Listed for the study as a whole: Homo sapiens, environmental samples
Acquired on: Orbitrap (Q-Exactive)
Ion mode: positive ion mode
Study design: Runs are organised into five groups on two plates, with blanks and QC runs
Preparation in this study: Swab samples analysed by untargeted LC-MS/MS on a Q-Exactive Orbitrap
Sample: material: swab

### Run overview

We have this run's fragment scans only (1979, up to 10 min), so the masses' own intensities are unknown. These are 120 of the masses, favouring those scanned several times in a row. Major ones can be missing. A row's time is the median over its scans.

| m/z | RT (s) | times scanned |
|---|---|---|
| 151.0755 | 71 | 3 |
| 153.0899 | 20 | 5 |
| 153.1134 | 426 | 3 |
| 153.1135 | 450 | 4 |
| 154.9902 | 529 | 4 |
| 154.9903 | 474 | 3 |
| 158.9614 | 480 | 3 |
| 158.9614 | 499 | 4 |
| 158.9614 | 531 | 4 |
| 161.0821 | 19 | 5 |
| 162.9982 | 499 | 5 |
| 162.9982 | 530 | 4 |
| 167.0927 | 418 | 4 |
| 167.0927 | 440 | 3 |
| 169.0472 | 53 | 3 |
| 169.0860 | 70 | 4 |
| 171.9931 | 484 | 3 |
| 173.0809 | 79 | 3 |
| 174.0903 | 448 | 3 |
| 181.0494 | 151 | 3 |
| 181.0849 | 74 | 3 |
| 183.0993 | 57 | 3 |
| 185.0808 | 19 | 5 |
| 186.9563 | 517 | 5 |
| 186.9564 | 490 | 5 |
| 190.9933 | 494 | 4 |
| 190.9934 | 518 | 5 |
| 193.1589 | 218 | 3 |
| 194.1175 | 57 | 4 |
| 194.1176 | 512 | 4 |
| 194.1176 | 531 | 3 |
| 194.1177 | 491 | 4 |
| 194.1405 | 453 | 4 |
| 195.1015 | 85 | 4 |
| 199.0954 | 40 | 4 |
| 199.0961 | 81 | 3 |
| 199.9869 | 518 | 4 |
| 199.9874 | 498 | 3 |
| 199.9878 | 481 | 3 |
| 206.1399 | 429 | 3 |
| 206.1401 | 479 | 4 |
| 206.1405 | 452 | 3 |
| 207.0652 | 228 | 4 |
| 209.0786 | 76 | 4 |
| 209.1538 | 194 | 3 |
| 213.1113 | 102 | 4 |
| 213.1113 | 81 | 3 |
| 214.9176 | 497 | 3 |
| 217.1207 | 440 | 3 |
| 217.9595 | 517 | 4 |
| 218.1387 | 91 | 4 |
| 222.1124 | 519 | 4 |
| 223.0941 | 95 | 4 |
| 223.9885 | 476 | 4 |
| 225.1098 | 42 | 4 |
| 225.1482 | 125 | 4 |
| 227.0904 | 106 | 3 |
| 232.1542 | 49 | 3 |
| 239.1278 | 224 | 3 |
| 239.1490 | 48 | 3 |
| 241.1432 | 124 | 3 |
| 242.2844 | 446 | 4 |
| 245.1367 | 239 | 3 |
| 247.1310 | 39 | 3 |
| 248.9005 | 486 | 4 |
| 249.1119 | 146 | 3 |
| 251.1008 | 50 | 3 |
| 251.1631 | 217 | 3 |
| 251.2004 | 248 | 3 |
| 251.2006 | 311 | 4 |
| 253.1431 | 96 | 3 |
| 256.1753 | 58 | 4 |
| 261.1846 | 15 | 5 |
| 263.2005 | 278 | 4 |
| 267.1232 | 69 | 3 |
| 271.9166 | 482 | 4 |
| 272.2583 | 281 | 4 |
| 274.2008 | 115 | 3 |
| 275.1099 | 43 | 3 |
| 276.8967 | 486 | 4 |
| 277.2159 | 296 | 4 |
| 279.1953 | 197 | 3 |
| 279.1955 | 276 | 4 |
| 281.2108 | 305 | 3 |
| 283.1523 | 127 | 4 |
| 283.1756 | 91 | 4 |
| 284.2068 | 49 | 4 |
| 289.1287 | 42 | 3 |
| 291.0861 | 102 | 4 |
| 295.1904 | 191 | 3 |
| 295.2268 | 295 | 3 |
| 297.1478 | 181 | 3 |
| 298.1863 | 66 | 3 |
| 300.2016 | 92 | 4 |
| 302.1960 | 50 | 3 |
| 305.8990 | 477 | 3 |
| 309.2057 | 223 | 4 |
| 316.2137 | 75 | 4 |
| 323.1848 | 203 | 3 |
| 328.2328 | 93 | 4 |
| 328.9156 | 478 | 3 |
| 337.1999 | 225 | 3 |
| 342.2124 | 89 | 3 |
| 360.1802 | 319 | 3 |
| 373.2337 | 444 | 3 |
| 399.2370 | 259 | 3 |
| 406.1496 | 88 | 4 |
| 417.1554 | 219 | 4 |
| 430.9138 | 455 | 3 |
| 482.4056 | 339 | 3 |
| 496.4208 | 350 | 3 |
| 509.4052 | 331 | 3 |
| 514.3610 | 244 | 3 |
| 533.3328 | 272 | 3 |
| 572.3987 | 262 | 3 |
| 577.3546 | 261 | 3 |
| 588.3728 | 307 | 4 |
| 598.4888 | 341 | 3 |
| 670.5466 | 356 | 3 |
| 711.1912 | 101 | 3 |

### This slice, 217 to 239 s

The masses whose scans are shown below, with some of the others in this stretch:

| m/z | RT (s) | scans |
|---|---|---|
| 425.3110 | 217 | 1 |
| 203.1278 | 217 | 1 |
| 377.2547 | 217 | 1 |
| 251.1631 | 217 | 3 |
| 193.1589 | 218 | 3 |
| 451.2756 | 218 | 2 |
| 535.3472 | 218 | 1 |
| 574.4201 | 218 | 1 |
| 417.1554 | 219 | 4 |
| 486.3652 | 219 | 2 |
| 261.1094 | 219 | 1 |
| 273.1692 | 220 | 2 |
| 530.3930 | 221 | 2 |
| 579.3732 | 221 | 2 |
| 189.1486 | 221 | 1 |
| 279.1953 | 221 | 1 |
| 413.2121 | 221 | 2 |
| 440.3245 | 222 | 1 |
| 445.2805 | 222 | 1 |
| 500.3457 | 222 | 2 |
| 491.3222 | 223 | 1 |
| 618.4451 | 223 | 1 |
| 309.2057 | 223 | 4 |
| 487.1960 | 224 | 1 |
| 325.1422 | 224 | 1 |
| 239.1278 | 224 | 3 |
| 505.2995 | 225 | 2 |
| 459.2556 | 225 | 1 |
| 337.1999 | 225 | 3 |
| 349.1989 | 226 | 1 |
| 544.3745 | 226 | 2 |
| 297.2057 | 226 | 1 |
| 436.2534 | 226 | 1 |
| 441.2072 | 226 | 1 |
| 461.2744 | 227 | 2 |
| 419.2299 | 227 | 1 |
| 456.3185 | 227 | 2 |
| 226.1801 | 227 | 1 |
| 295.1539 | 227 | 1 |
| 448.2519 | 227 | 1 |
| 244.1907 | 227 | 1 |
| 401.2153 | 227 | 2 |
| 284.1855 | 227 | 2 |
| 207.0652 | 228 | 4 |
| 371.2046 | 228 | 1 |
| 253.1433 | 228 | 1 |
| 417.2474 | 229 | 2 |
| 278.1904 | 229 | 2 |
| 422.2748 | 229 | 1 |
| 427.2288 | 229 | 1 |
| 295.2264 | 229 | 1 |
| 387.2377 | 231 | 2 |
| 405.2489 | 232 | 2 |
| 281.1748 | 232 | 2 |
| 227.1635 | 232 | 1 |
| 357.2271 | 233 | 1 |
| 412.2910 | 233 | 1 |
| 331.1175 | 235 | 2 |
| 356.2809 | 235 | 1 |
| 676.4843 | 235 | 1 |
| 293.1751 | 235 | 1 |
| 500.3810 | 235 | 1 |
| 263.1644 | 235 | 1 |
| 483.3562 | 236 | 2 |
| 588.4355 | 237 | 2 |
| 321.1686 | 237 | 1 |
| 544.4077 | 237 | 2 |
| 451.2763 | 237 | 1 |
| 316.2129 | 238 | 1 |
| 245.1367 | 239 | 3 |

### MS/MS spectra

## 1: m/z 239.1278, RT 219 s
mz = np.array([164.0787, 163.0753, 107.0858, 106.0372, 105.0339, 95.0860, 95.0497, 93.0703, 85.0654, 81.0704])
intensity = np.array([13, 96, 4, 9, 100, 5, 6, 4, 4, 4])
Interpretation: Ion C13H19O4+, likely [M+H]+ of C13H18O4; structure open.
Peak assignments: 93.0703 C7H9+ | 95.0497 C6H7O+ | 95.0860 C7H11+ | 105.0339 C7H5O+ | 107.0858 C8H11+ | 163.0753 C10H11O2+ (loss of C3H8O2)

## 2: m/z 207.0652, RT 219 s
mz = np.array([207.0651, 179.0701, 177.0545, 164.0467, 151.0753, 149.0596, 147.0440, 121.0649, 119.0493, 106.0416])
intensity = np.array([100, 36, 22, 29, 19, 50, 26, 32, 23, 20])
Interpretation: Ion formula C11H11O4+; adduct and structure open.
Peak assignments: 106.0416 C7H6O+• | 119.0493 C8H7O+ (loss of C3H4O3) | 121.0649 C8H9O+ (loss of C3H2O3) | 147.0440 C9H7O2+ (loss of C2H4O2) | 149.0596 C9H9O2+ (loss of C2H2O2) | 151.0753 C9H11O2+ (loss of C2O2) | 164.0467 C9H8O3+• | 177.0545 C10H9O3+ (loss of CH2O) | 179.0701 C10H11O3+ (loss of CO) | 207.0651 C11H11O4+ precursor

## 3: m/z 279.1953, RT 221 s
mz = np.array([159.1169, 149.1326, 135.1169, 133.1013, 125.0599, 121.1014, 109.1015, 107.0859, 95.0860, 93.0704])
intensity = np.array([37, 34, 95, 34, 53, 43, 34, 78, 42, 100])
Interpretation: Ion formula C17H27O3+; adduct and structure open.
Peak assignments: 93.0704 C7H9+ | 95.0860 C7H11+ | 107.0859 C8H11+ | 109.1015 C8H13+ | 121.1014 C9H13+ | 125.0599 C7H9O2+ | 133.1013 C10H13+ | 135.1169 C10H15+ | 149.1326 C11H17+ | 159.1169 C12H15+

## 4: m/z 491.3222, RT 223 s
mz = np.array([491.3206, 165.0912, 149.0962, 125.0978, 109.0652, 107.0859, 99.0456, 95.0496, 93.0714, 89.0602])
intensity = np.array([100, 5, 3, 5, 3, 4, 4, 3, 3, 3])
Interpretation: By mass alone: 149.0962 C10H13O+, 109.0652 C7H9O+, 107.0859 C8H11+, 95.0496 C6H7O+, 89.0602 C4H9O2+. Possible markers: 89.0602 (polyethylene glycol unit).

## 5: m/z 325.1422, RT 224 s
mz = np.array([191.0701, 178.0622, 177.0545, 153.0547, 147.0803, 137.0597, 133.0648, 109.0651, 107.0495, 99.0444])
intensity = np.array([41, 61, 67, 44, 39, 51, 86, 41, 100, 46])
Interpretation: By mass alone: 153.0547 C8H9O3+, 109.0651 C7H9O+, 107.0495 C7H7O+, 99.0444 C5H7O2+. Tentative formulas, best first: C20H21O4+ 0.31. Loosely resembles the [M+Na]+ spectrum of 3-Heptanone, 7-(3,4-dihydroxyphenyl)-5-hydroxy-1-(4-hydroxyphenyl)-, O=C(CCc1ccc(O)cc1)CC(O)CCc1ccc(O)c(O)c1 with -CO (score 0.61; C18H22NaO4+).

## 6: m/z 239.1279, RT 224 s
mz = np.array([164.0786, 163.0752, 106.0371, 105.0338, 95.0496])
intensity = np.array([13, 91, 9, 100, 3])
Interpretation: Ion C13H19O4+, likely [M+H]+ of C13H18O4; structure open.
Peak assignments: 105.0338 C7H5O+ | 163.0752 C10H11O2+ (loss of C3H8O2)

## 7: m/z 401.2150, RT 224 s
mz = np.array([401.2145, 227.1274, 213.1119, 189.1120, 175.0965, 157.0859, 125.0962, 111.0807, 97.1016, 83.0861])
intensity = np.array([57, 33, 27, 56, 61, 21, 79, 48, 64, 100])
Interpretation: By mass alone: 157.0859 C8H13O3+, 111.0807 C7H11O+, 97.1016 C7H13+, 83.0861 C6H11+.

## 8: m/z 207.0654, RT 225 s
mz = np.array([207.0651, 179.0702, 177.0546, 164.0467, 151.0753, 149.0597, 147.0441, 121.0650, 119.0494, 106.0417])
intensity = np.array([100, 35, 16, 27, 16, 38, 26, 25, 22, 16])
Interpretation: Ion formula C11H11O4+; adduct and structure open.
Peak assignments: 106.0417 C7H6O+• | 119.0494 C8H7O+ (loss of C3H4O3) | 121.0650 C8H9O+ (loss of C3H2O3) | 147.0441 C9H7O2+ (loss of C2H4O2) | 149.0597 C9H9O2+ (loss of C2H2O2) | 151.0753 C9H11O2+ (loss of C2O2) | 164.0467 C9H8O3+• | 177.0546 C10H9O3+ (loss of CH2O) | 179.0702 C10H11O3+ (loss of CO) | 207.0651 C11H11O4+ precursor

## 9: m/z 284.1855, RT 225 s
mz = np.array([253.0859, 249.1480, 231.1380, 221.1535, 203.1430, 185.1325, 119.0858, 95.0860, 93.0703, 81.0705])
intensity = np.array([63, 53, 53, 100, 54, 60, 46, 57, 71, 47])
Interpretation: Ion C15H26NO4+, likely [M+NH4]+ of C15H22O4; structure open.
Peak assignments: 81.0705 C6H9+ | 93.0703 C7H9+ | 95.0860 C7H11+ | 119.0858 C9H11+ | 185.1325 C14H17+ | 203.1430 C14H19O+ | 221.1535 C14H21O2+ (loss of CH5NO2) | 231.1380 C15H19O2+ (loss of 2 H2O + NH3) | 249.1480 C15H21O3+ (loss of H2O + NH3)

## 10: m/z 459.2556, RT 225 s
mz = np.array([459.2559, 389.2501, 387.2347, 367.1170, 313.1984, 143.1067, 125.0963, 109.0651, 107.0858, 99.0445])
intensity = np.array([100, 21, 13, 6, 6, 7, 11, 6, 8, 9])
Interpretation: Neutral losses: C6H10O4 to 313.1984. By mass alone: 143.1067 C8H15O2+, 109.0651 C7H9O+, 107.0858 C8H11+, 99.0445 C5H7O2+. Tentative formulas, best first: C27H39O4S+ 0.20; C21H40NaO9+ 0.14.

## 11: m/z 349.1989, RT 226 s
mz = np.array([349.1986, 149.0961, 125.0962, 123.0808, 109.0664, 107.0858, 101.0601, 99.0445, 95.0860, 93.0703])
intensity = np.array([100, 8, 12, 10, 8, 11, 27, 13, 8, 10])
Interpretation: Best ion formula, uncertain: C18H30NaO5+. Another ion of the same compound would help confirm this.
Peak assignments: 93.0703 C7H9+ | 95.0860 C7H11+ | 99.0445 C5H7O2+ | 101.0601 C5H9O2+ | 107.0858 C8H11+ | 149.0961 C10H13O+ | 349.1986 C18H30NaO5+ precursor

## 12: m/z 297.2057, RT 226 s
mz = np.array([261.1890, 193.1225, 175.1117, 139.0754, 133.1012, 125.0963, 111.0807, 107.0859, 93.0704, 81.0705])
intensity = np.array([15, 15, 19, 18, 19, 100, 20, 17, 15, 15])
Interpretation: Ion C17H29O4+, likely [M+H]+ of C17H28O4; structure open.
Peak assignments: 81.0705 C6H9+ | 93.0704 C7H9+ | 107.0859 C8H11+ | 111.0807 C7H11O+ | 133.1012 C10H13+ | 139.0754 C8H11O2+ | 193.1225 C12H17O2+

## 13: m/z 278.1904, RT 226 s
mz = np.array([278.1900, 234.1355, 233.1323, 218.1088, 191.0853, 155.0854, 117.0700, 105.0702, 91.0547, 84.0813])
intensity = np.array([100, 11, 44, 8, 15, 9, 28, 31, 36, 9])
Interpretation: Ion formula C20H24N+; adduct and structure open. Class: Dibenzocycloheptenes.
Peak assignments: 84.0813 C5H10N+ | 91.0547 C7H7+ | 105.0702 C8H9+ | 117.0700 C9H9+ | 155.0854 C12H11+ | 191.0853 C15H11+ (loss of C5H13N) | 218.1088 C17H14+• | 233.1323 C18H17+ (loss of C2H7N) | 278.1900 C20H24N+ precursor

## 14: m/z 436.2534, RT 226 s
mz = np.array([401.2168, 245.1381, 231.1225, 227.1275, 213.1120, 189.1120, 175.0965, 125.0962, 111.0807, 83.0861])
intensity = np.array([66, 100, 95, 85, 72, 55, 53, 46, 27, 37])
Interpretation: Best ion formula, uncertain: C20H38NO9+.
Peak assignments: 83.0861 C6H11+ | 111.0807 C7H11O+ | 175.0965 C8H15O4+ | 189.1120 C9H17O4+ | 213.1120 C11H17O4+ | 227.1275 C12H19O4+ | 231.1225 C11H19O5+ | 245.1381 C12H21O5+ | 401.2168 C20H33O8+ (loss of H2O + NH3)

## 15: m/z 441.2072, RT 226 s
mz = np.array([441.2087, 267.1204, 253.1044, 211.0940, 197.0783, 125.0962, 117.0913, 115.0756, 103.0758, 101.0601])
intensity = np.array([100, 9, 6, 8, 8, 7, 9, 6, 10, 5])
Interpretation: Best ion formula, uncertain: C20H34NaO9+.
Peak assignments: 101.0601 C5H9O2+ | 103.0758 C5H11O2+ | 115.0756 C6H11O2+ | 117.0913 C6H13O2+ | 197.0783 C8H14NaO4+ | 211.0940 C9H16NaO4+ | 253.1044 C11H18NaO5+ | 267.1204 C12H20NaO5+ | 441.2087 C20H34NaO9+ precursor

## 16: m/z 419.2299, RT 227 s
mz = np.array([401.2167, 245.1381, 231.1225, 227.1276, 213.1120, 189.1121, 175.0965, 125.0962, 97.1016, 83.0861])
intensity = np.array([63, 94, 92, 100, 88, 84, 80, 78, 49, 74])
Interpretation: Best ion formula, uncertain: C20H35O9+.
Peak assignments: 83.0861 C6H11+ | 97.1016 C7H13+ | 175.0965 C8H15O4+ | 189.1121 C9H17O4+ | 213.1120 C11H17O4+ | 227.1276 C12H19O4+ | 231.1225 C11H19O5+ | 245.1381 C12H21O5+ | 401.2167 C20H33O8+ (loss of H2O)

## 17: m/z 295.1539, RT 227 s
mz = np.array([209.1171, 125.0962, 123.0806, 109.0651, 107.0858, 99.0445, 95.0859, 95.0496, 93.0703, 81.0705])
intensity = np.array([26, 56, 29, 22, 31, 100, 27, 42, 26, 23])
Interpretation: Tentatively Mono(2-ethyl-5-hydroxyhexyl)phthalate, CCC(CCC(C)O)COC(=O)c1ccccc1C(=O)O or a related isomer (C16H22O5, [M+H]+). Class: Benzene and substituted derivatives. A better scan would help confirm this.
Ranked candidates for C16H22O5 [M+H]+: Mono(2-ethyl-5-hydroxyhexyl)phthalate, CCC(CCC(C)O)COC(=O)c1ccccc1C(=O)O (35%) | none of these (65%)
Peak assignments: 81.0705 C6H9+ | 93.0703 C7H9+ | 95.0496 C6H7O+ | 95.0859 C7H11+ | 99.0445 C5H7O2+ | 107.0858 C8H11+ | 109.0651 C7H9O+ | 209.1171 C12H17O3+ (loss of C4H6O2)

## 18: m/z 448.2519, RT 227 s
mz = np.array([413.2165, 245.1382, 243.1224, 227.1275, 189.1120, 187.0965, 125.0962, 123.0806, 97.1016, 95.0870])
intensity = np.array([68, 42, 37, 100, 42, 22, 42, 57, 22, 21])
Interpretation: Best ion formula, uncertain: C21H38NO9+.
Peak assignments: 97.1016 C7H13+ | 187.0965 C9H15O4+ | 189.1120 C9H17O4+ | 227.1275 C12H19O4+ | 243.1224 C12H19O5+ | 245.1382 C12H21O5+ | 413.2165 C21H33O8+ (loss of H2O + NH3)

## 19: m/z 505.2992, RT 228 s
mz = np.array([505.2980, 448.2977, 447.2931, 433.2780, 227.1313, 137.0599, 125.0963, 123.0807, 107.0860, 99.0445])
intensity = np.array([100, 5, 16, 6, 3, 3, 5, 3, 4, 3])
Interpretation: Ion C23H46NaO10+, likely [M+Na]+ of C23H46O10; structure open. Another ion of the same compound would help confirm this.
Peak assignments: 99.0445 C5H7O2+ | 107.0860 C8H11+ | 137.0599 C8H9O2+ | 433.2780 C20H42NaO8+ (loss of C3H4O2) | 447.2931 C21H44NaO8+ (loss of C2H2O2) | 505.2980 C23H46NaO10+ precursor

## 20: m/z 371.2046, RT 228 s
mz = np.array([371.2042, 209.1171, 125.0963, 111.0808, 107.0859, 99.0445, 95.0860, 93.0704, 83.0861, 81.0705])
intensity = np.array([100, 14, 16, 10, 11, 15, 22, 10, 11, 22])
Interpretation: By mass alone: 111.0808 C7H11O+, 107.0859 C8H11+, 99.0445 C5H7O2+, 95.0860 C7H11+, 93.0704 C7H9+, 83.0861 C6H11+, 81.0705 C6H9+.

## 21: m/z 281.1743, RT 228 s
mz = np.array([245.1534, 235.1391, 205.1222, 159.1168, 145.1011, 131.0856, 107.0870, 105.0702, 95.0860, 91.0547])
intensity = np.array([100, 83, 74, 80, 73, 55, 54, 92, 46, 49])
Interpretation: Tentatively CC1CCCC=CC2CC(O)CC2C(O)C=CC(=O)O1 (C16H24O4, [M+H]+).
Ranked candidates for C16H24O4 [M+H]+: CC1CCCC=CC2CC(O)CC2C(O)C=CC(=O)O1 (63%) | CC1CCC2C(C)C(=O)OC3CC4(C)CCC1C32OO4 (13%) | C=C1OC2OC3(C)CCC4C(C)CCC(C1C)C24OO3 (9%) | CC1CCC2C(C)C(=O)OC34CC23C1CCC(C)(O)O4 (9%) | none of these (6%)
Peak assignments: 91.0547 C7H7+ | 95.0860 C7H11+ | 105.0702 C8H9+ | 131.0856 C10H11+ | 145.1011 C11H13+ | 159.1168 C12H15+ | 205.1222 C13H17O2+ (loss of C3H8O2) | 245.1534 C16H21O2+ (loss of 2 H2O)

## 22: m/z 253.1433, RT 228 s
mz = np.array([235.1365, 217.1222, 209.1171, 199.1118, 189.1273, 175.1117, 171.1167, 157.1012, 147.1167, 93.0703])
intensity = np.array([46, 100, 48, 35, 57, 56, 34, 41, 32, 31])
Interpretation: Ion formula C14H21O4+; adduct and structure open.
Peak assignments: 93.0703 C7H9+ | 147.1167 C11H15+ | 157.1012 C12H13+ | 171.1167 C13H15+ | 175.1117 C12H15O+ (loss of C2H6O3) | 189.1273 C13H17O+ (loss of CH2O2 + H2O) | 199.1118 C14H15O+ (loss of 3 H2O) | 209.1171 C12H17O3+ (loss of C2H4O) | 217.1222 C14H17O2+ (loss of 2 H2O)

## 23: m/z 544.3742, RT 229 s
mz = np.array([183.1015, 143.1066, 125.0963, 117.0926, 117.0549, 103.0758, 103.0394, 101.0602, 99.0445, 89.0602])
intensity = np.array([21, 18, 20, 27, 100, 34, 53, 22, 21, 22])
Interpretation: By mass alone: 143.1066 C8H15O2+, 117.0549 C5H9O3+, 103.0758 C5H11O2+, 103.0394 C4H7O3+, 101.0602 C5H9O2+, 99.0445 C5H7O2+, 89.0602 C4H9O2+. Possible markers: 89.0602 (polyethylene glycol unit). Tentative formulas, best first: C27H56NNaO6P+ 0.09.

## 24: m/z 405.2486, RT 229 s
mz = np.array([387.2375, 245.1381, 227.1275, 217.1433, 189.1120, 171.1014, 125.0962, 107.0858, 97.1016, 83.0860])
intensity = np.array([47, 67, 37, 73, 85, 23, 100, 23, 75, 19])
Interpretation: Best ion formula, uncertain: C20H37O8+.
Peak assignments: 83.0860 C6H11+ | 97.1016 C7H13+ | 107.0858 C8H11+ | 171.1014 C9H15O3+ | 189.1120 C9H17O4+ | 217.1433 C11H21O4+ | 227.1275 C12H19O4+ | 245.1381 C12H21O5+ | 387.2375 C20H35O7+ (loss of H2O)

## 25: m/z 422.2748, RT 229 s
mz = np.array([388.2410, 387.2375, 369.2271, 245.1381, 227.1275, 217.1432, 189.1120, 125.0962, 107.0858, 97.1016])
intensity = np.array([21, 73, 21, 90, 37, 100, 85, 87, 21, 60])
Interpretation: Best ion formula, uncertain: C20H40NO8+.
Peak assignments: 97.1016 C7H13+ | 107.0858 C8H11+ | 189.1120 C9H17O4+ | 217.1432 C11H21O4+ | 227.1275 C12H19O4+ | 245.1381 C12H21O5+ | 369.2271 C20H33O6+ (loss of 2 H2O + NH3) | 387.2375 C20H35O7+ (loss of H2O + NH3)

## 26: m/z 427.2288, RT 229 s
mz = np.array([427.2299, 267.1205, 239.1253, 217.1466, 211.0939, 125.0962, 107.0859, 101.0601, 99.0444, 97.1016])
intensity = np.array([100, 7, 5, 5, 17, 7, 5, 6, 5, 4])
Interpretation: Best ion formula, uncertain: C20H36NaO8+.
Peak assignments: 97.1016 C7H13+ | 99.0444 C5H7O2+ | 101.0601 C5H9O2+ | 107.0859 C8H11+ | 211.0939 C9H16NaO4+ | 239.1253 C11H20NaO4+ | 267.1205 C12H20NaO5+ | 427.2299 C20H36NaO8+ precursor

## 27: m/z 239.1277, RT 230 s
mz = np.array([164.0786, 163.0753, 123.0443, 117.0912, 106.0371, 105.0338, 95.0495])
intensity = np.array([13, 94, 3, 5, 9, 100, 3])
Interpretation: Ion C13H19O4+, likely [M+H]+ of C13H18O4; structure open.
Peak assignments: 105.0338 C7H5O+ | 117.0912 C6H13O2+ | 163.0753 C10H11O2+ (loss of C3H8O2)

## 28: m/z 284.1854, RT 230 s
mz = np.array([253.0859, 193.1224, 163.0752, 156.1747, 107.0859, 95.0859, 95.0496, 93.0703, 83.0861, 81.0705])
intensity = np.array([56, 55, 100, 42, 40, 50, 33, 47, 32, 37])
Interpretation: Ion formula C15H26NO4+; adduct and structure open.
Peak assignments: 81.0705 C6H9+ | 83.0861 C6H11+ | 93.0703 C7H9+ | 95.0496 C6H7O+ | 95.0859 C7H11+ | 107.0859 C8H11+ | 156.1747 C10H22N+ | 193.1224 C12H17O2+ (loss of C3H9NO2)

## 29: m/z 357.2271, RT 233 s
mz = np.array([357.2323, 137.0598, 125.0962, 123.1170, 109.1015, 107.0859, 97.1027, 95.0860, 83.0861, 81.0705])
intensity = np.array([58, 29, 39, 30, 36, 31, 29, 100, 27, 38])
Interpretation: By mass alone: 123.1170 C9H15+, 109.1015 C8H13+, 107.0859 C8H11+, 95.0860 C7H11+, 83.0861 C6H11+, 81.0705 C6H9+.

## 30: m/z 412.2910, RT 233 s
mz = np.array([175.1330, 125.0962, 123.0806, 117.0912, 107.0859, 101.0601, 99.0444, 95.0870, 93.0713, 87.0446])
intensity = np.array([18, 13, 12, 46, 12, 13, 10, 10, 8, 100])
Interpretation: Ion C19H42NO8+, likely [M+NH4]+ of C19H38O8; structure open.
Peak assignments: 87.0446 C4H7O2+ | 99.0444 C5H7O2+ | 101.0601 C5H9O2+ | 107.0859 C8H11+ | 117.0912 C6H13O2+ | 175.1330 C9H19O3+

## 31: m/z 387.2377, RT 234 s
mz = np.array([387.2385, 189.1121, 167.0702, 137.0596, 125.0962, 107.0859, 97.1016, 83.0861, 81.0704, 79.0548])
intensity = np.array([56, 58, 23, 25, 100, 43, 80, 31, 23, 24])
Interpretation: Ion formula C20H35O7+; adduct and structure open.
Peak assignments: 79.0548 C6H7+ | 81.0704 C6H9+ | 83.0861 C6H11+ | 97.1016 C7H13+ | 107.0859 C8H11+ | 137.0596 C8H9O2+ | 167.0702 C9H11O3+ | 189.1121 C9H17O4+ | 387.2385 C20H35O7+ precursor

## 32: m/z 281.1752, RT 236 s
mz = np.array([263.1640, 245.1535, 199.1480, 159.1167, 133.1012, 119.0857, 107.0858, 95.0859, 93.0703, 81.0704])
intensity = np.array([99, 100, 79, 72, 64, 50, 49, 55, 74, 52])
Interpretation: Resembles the [M+H]+ spectrum of ilicic acid (C=C(C(=O)O)C1CCC2(C)CCCC(C)(O)C2C1, m/z 253.1798); the precursor differs by +CO. That gives C16H24O4 ([M+H]+). The scaffold is a hypothesis.
Peak assignments: 81.0704 C6H9+ | 93.0703 C7H9+ | 95.0859 C7H11+ | 107.0858 C8H11+ | 119.0857 C9H11+ | 133.1012 C10H13+ | 159.1167 C12H15+ | 199.1480 C15H19+ | 245.1535 C16H21O2+ (loss of 2 H2O) | 263.1640 C16H23O3+ (loss of H2O)

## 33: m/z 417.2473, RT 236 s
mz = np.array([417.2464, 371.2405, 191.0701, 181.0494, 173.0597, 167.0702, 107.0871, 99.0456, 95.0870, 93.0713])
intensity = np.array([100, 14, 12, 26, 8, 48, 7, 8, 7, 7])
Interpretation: Appears at about the same time as scan 30, and together they fit one molecule, C19H38O8, as [M+NH4]+ there and [M+Na]+ here. Without that clue: Unknown.

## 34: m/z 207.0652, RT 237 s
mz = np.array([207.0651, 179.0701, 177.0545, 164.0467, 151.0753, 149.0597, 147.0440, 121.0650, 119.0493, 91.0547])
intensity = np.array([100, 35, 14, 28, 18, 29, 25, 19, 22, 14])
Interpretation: Ion formula C11H11O4+; adduct and structure open.
Peak assignments: 91.0547 C7H7+ | 119.0493 C8H7O+ (loss of C3H4O3) | 121.0650 C8H9O+ (loss of C3H2O3) | 147.0440 C9H7O2+ (loss of C2H4O2) | 149.0597 C9H9O2+ (loss of C2H2O2) | 151.0753 C9H11O2+ (loss of C2O2) | 164.0467 C9H8O3+• | 177.0545 C10H9O3+ (loss of CH2O) | 179.0701 C10H11O3+ (loss of CO) | 207.0651 C11H11O4+ precursor

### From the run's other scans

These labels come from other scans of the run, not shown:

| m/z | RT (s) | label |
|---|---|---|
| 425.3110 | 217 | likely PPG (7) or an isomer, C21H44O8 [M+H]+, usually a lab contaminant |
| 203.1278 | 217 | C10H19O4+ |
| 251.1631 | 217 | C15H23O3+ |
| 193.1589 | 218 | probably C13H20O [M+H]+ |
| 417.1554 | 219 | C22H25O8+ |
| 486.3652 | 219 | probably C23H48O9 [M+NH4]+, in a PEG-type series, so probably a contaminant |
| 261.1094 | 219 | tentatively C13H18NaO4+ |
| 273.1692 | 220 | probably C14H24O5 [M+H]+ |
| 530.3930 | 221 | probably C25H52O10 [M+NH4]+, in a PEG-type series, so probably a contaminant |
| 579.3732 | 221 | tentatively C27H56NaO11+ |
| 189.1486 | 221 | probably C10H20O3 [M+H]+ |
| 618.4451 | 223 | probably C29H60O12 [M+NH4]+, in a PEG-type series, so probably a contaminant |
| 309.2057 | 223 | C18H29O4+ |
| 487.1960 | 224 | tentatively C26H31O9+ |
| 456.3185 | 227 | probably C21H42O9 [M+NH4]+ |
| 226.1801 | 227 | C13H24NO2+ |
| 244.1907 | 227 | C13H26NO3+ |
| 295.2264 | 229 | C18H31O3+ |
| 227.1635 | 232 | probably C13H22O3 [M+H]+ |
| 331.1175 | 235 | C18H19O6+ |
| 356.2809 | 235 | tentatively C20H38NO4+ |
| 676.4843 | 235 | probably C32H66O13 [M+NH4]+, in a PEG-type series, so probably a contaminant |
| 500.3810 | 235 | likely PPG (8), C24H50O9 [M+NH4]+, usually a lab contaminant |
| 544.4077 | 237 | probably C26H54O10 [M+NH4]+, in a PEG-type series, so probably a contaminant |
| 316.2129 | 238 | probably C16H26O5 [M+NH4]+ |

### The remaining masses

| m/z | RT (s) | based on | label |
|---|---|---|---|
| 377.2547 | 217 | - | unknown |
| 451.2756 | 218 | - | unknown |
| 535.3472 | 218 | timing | probably [M+Na]+ of the molecule that gives 530.3930 (C25H52O10), in a PEG-type series, so probably a contaminant |
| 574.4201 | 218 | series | likely an ethoxylated polymer, in a series with steps of C2H4O |
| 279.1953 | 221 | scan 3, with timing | probably [M+H-H2O]+ of the molecule that gives 297.2057 (C17H28O4) |
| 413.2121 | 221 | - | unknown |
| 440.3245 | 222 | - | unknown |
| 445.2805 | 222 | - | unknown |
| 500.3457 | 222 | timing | probably [M+NH4]+ of the molecule that gives 505.2995 (C23H46O10) |
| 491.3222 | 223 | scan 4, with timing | probably [M+Na]+ of the molecule that gives 486.3652 (C23H48O9), in a PEG-type series, so probably a contaminant |
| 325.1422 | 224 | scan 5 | unknown |
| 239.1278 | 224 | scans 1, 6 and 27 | probably C13H18O4 [M+H]+ |
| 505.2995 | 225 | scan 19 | probably C23H46O10 [M+Na]+ |
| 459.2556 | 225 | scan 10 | unknown |
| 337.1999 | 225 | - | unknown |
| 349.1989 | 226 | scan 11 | tentatively C18H30NaO5+ |
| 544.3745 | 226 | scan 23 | unknown |
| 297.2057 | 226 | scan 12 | probably C17H28O4 [M+H]+ |
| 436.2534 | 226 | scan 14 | tentatively C20H38NO9+ |
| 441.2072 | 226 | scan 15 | tentatively C20H34NaO9+ |
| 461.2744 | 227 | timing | probably [M+Na]+ of the molecule that gives 456.3185 (C21H42O9) |
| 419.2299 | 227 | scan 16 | tentatively C20H35O9+ |
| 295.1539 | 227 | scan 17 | tentatively Mono(2-ethyl-5-hydroxyhexyl)phthalate or an isomer, C16H22O5 [M+H]+, usually a lab contaminant |
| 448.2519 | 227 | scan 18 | tentatively C21H38NO9+ |
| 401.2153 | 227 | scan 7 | unknown |
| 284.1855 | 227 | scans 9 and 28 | probably C15H22O4 [M+NH4]+ |
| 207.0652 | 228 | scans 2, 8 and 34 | C11H11O4+ |
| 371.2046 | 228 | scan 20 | unknown |
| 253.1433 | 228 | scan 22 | C14H21O4+ |
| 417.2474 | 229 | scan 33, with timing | probably [M+Na]+ of the molecule that gives 412.2910 (C19H38O8) |
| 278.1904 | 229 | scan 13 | C20H24N+ |
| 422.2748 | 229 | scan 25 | tentatively C20H40NO8+ |
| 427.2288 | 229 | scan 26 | tentatively C20H36NaO8+ |
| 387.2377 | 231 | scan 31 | C20H35O7+ |
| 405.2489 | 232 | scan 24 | tentatively C20H37O8+ |
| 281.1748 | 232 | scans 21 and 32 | tentatively CC1CCCC=CC2CC(O)CC2C(O)C=CC(=O)O1, C16H24O4 [M+H]+ |
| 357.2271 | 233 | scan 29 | unknown |
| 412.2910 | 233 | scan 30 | probably C19H38O8 [M+NH4]+ |
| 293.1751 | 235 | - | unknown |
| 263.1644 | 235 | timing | probably [M+H-H2O]+ of the molecule that gives 281.1748 (tentatively CC1CCCC=CC2CC(O)CC2C(O)C=CC(=O)O1) |
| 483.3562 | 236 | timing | probably [M+H]+ of the molecule that gives 500.3810 (likely PPG (8)), usually a lab contaminant |
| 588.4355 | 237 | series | likely an ethoxylated polymer, in a series with steps of C2H4O |
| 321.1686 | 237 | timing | probably [M+Na]+ of the molecule that gives 316.2129 (C16H26O5) |
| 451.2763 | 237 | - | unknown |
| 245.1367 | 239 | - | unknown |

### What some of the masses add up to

- At 219 s, 2 masses probably come from one molecule, C23H48O9, in a PEG-type series, so probably a contaminant: 486.3652 [M+NH4]+ and 491.3222 [M+Na]+.
- At 221 s, 2 masses probably come from one molecule, C25H52O10, in a PEG-type series, so probably a contaminant: 530.3930 [M+NH4]+ and 535.3472 [M+Na]+.
- At 225 s, 2 masses probably come from one molecule, C23H46O10: 505.2995 [M+Na]+ and 500.3457 [M+NH4]+.
- At 226 s, 2 masses probably come from one molecule, C17H28O4: 297.2057 [M+H]+ and 279.1953 [M+H-H2O]+.
- At 227 s, 2 masses probably come from one molecule, C21H42O9: 456.3185 [M+NH4]+ and 461.2744 [M+Na]+.
- At 232 s, 2 masses probably come from one molecule, tentatively CC1CCCC=CC2CC(O)CC2C(O)C=CC(=O)O1 (C16H24O4): 281.1748 [M+H]+ and 263.1644 [M+H-H2O]+.
- At 233 s, 2 masses probably come from one molecule, C19H38O8: 412.2910 [M+NH4]+ and 417.2474 [M+Na]+.
- At 235 s, 2 masses probably come from one molecule, likely PPG (8) (C24H50O9), usually a lab contaminant: 500.3810 [M+NH4]+ and 483.3562 [M+H]+.
- At 238 s, 2 masses probably come from one molecule, C16H26O5: 316.2129 [M+NH4]+ and 321.1686 [M+Na]+.